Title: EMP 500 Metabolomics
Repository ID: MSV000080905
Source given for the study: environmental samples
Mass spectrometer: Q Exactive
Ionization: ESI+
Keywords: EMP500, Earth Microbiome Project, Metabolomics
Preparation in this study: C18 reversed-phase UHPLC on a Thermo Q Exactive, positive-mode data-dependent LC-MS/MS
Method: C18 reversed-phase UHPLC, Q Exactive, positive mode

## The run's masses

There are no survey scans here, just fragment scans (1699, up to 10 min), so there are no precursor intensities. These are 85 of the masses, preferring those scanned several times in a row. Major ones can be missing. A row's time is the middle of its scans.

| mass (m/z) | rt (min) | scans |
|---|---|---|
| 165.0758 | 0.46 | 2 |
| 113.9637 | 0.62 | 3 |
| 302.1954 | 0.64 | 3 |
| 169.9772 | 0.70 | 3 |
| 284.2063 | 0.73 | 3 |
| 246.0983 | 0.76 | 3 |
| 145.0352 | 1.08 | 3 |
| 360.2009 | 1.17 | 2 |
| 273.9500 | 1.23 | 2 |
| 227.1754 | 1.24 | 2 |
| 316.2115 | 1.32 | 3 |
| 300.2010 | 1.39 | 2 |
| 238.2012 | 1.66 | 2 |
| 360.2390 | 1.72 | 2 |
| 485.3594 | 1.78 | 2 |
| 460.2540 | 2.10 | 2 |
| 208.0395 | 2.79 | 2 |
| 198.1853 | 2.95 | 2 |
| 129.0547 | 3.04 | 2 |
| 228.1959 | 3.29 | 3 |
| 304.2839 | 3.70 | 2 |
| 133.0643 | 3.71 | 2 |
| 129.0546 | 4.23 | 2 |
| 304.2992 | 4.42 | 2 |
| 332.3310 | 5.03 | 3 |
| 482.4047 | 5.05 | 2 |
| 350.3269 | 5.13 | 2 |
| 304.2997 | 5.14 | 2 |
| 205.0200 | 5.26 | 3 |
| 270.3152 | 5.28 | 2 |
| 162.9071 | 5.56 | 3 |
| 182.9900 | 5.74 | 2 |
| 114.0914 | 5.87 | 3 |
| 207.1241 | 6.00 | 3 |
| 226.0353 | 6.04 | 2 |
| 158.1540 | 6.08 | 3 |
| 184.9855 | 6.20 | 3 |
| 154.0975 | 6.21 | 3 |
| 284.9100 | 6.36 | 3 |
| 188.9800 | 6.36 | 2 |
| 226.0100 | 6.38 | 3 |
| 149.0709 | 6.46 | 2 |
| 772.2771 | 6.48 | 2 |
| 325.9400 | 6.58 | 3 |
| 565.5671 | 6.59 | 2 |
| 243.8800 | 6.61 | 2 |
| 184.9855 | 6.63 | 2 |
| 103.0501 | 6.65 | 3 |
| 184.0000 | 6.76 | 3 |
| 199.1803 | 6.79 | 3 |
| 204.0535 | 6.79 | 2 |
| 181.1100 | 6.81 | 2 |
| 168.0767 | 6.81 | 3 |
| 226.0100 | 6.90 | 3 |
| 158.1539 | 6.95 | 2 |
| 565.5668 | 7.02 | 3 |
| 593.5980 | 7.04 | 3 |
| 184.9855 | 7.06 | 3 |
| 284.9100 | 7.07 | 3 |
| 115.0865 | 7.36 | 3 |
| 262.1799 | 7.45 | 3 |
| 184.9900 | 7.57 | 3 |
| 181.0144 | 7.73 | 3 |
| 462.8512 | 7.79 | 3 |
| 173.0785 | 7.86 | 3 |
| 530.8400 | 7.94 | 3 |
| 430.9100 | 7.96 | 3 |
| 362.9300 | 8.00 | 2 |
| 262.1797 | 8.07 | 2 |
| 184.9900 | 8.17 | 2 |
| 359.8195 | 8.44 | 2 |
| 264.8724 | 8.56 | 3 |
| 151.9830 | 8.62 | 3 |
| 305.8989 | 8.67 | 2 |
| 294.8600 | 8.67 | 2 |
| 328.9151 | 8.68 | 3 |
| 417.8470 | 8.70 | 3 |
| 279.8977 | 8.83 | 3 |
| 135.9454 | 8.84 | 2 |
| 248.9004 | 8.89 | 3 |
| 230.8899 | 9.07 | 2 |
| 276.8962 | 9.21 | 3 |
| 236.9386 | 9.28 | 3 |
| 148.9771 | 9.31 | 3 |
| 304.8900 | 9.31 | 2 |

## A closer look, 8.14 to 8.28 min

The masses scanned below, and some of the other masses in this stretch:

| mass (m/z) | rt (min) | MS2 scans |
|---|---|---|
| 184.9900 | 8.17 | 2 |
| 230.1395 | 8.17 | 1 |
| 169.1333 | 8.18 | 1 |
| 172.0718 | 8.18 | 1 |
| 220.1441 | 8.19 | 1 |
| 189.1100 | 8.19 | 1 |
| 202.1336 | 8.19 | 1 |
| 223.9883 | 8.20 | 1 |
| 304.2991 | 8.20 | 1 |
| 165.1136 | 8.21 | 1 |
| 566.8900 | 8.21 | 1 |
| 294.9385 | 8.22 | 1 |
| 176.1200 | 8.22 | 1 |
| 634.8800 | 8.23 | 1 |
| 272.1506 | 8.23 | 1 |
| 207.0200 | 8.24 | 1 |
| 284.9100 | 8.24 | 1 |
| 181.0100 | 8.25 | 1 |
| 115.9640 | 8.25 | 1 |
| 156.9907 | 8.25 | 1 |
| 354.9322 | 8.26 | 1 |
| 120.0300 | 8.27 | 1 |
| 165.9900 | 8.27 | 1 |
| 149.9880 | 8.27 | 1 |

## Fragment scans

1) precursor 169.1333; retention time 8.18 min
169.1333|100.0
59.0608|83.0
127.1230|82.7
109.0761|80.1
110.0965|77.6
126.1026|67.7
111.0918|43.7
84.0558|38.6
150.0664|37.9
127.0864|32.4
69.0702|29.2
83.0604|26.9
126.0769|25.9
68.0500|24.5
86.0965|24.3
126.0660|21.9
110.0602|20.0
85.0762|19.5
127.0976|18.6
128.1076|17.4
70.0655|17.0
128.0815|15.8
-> C9H17N2O+; most likely C9H16N2O as [M+H]+. No structure assigned.
Assigned peaks:
- 169.1333: precursor
- 128.1076: C7H14NO+
- 127.1230: C7H15N2+
- 127.0864: C6H11N2O+
- 111.0918: C6H11N2+
- 110.0965: C7H12N+
- 110.0602: C6H8NO+
- 109.0761: C6H9N2+
- 86.0965: C5H12N+
- 85.0762: C4H9N2+
- 83.0604: C4H7N2+
- 70.0655: C4H8N+
- 69.0702: C5H9+
- 68.0500: C4H6N+
- 59.0608: C2H7N2+

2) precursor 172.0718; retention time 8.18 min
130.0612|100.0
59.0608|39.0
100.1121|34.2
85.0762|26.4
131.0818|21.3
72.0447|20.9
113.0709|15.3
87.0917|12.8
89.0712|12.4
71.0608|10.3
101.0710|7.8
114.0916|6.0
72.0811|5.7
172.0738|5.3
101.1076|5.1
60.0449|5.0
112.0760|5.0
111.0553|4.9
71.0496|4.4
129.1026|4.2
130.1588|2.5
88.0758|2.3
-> C6H10N3O3+; most likely C6H9N3O3 as [M+H]+. No structure assigned.
Chance of each structure for C6H9N3O3 [M+H]+:
- CC(=O)NC1CNC(=O)NC1=O (in silico), p=7%
- N-[(2,5-dioxoimidazolidin-4-yl)methyl]acetamide, CC(=O)NCC1NC(=O)NC1=O, p=6%
- N-(3-methyl-2,5-dioxoimidazolidin-4-yl)acetamide, CC(=O)NC1C(=O)NC(=O)N1C, p=4%
- other, p=83%
Assigned peaks:
- 172.0738: precursor
- 130.0612: C4H8N3O2+
- 113.0709: C5H9N2O+
- 111.0553: C5H7N2O+
- 101.0710: C4H9N2O+
- 89.0712: C3H9N2O+
- 85.0762: C4H9N2+
- 72.0811: C4H10N+
- 72.0447: C3H6NO+
- 71.0608: C3H7N2+
- 71.0496: C4H7O+
- 60.0449: C2H6NO+
- 59.0608: C2H7N2+

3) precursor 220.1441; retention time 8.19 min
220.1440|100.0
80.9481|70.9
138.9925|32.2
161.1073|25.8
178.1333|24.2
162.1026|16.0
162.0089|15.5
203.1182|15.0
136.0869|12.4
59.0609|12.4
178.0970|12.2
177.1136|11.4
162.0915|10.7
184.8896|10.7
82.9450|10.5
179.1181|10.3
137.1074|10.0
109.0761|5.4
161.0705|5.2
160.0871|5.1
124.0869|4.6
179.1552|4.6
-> Best ion formula, uncertain: C12H18N3O+.

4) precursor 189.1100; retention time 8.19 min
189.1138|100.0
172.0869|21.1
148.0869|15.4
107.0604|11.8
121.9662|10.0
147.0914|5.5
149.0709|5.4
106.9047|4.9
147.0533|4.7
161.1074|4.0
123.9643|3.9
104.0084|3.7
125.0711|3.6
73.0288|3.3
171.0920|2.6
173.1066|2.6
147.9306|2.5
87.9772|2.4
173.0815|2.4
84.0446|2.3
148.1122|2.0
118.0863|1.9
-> Fragments with one fitting formula: 118.0863 C5H12NO2+, 107.0604 C6H7N2+. No confident formula. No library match.

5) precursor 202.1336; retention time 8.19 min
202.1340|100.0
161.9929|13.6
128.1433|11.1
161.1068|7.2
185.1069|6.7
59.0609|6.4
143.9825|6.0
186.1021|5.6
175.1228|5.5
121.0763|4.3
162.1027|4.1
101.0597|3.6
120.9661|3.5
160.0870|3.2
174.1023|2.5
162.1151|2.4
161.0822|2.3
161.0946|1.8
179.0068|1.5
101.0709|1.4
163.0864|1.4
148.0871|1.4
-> Best ion formula, uncertain: C12H16N3+. A better scan would help confirm this.
Assigned peaks:
- 202.1340: precursor
- 186.1021: C11H12N3+
- 185.1069: C12H13N2+
- 175.1228: C11H15N2+
- 174.1023: C10H12N3+
- 162.1151: C10H14N2+•
- 162.1027: C9H12N3+
- 161.1068: C10H13N2+
- 161.0946: C9H11N3+•
- 160.0870: C9H10N3+
- 148.0871: C8H10N3+
- 121.0763: C7H9N2+
- 59.0609: C2H7N2+

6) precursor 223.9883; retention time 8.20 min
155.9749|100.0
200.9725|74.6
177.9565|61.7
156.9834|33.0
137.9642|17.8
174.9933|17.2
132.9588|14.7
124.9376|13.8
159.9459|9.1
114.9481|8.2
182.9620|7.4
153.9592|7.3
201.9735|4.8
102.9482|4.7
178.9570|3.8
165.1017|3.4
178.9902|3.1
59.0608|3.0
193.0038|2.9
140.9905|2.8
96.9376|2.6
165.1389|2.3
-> Reads as inorganic or metal-containing ion.

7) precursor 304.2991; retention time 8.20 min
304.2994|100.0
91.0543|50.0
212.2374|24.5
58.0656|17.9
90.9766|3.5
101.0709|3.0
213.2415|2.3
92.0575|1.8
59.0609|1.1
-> [M]+ of C21H38N: Benzododecinium, CCCCCCCCCCCC[N+](C)(C)Cc1ccccc1, or an isomer much like it. Class: Benzene and substituted derivatives.
Chance of each structure for C21H38N [M]+:
- Benzododecinium, CCCCCCCCCCCC[N+](C)(C)Cc1ccccc1, p=48%
- other, p=52%
Assigned peaks:
- 304.2994: precursor
- 212.2374: C14H30N+
- 91.0543: C7H7+
- 58.0656: C3H8N+

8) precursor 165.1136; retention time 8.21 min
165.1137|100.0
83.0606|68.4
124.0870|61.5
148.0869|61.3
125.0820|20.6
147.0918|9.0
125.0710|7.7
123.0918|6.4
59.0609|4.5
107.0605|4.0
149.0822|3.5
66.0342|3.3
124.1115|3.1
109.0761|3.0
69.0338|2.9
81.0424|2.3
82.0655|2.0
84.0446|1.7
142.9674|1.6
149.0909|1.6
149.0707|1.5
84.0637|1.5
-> Composition C8H13N4+; not identified further.
Assigned peaks:
- 165.1137: precursor
- 149.0822: C7H9N4+
- 148.0869: C8H10N3+
- 125.0820: C5H9N4+
- 124.0870: C6H10N3+
- 123.0918: C7H11N2+
- 109.0761: C6H9N2+
- 107.0605: C6H7N2+
- 83.0606: C4H7N2+
- 66.0342: C4H4N+
- 59.0609: C2H7N2+

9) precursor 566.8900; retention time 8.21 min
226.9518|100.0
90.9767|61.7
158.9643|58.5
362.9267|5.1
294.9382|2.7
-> Reads as salt cluster ion.

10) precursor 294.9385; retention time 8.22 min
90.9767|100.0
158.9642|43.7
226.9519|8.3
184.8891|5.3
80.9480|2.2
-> Reads as salt cluster ion.

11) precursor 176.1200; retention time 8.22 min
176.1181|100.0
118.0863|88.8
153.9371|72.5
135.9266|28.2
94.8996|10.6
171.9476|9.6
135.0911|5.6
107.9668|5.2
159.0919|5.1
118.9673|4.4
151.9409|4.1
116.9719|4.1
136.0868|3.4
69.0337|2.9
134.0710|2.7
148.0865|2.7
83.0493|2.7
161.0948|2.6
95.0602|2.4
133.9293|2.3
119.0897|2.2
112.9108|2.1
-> Reads as inorganic or metal-containing ion. A better scan would help confirm this.

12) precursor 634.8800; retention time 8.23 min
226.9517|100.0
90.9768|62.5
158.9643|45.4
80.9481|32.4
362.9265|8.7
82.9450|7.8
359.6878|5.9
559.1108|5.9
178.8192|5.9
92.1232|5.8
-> Reads as salt cluster ion.

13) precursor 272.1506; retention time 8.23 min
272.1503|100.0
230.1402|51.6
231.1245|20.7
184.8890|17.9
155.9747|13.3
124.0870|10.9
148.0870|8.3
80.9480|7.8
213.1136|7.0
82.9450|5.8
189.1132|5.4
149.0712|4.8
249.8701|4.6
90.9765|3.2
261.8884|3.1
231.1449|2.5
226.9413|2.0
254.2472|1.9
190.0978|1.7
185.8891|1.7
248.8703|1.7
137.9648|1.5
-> Composition C14H18N5O+; not identified further. This ion alone may not settle the call.
Assigned peaks:
- 272.1503: precursor
- 231.1245: C12H15N4O+
- 230.1402: C12H16N5+
- 213.1136: C12H13N4+
- 189.1132: C10H13N4+
- 149.0712: C8H9N2O+
- 148.0870: C8H10N3+
- 124.0870: C6H10N3+

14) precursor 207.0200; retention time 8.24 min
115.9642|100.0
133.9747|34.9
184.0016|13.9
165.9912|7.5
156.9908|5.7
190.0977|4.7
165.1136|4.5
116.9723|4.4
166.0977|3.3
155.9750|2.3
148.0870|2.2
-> Reads as inorganic or metal-containing ion. A better scan would help confirm this.

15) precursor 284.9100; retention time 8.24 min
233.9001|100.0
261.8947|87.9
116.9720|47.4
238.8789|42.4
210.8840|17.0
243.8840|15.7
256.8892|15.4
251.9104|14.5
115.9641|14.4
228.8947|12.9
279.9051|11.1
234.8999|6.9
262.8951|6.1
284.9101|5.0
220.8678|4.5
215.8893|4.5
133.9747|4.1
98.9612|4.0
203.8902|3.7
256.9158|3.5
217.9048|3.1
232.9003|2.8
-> Reads as inorganic or metal-containing ion.

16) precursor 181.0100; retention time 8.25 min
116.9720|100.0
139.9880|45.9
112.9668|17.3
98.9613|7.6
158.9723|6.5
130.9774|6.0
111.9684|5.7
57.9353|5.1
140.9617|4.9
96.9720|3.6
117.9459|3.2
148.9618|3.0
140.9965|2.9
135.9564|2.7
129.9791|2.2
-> Reads as inorganic or metal-containing ion.

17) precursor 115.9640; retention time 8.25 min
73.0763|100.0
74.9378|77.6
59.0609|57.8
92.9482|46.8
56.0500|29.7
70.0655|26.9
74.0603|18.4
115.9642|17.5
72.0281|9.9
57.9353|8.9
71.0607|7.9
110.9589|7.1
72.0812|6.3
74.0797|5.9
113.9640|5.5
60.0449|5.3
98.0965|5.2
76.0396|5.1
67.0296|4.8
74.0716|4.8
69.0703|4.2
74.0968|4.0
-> Reads as nickel adduct ion (NiC2H4NO+). A better scan would help confirm this.

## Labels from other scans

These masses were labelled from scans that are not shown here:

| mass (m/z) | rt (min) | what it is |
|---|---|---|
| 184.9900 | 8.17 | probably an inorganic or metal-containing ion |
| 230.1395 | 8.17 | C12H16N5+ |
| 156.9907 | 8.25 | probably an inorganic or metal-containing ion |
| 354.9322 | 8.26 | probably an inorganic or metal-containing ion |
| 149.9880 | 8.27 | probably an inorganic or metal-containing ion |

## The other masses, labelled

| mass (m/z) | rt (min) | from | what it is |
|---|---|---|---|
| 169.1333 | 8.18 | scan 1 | probably C9H16N2O [M+H]+ |
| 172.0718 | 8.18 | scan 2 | probably C6H9N3O3 [M+H]+ |
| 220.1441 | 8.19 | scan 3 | tentatively C12H18N3O+ |
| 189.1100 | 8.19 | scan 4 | unknown |
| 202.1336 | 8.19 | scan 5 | tentatively C12H16N3+ |
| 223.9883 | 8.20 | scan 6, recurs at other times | probably an inorganic or metal-containing ion (perhaps background, or a peak's tail) |
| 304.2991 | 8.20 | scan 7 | Benzododecinium or an isomer, C21H38N [M]+, usually a lab contaminant |
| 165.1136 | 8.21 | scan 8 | C8H13N4+ |
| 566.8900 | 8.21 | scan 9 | probably a salt cluster ion |
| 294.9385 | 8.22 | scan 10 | probably a salt cluster ion |
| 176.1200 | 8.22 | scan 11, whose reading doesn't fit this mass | unknown |
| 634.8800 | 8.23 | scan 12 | probably a salt cluster ion |
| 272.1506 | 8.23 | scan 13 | probably C14H18N5O+ |
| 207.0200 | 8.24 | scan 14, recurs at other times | probably an inorganic or metal-containing ion (perhaps background, or a peak's tail) |
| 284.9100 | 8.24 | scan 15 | probably an inorganic or metal-containing ion |
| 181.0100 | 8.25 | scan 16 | probably an inorganic or metal-containing ion |
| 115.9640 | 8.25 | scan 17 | probably a nickel adduct ion |
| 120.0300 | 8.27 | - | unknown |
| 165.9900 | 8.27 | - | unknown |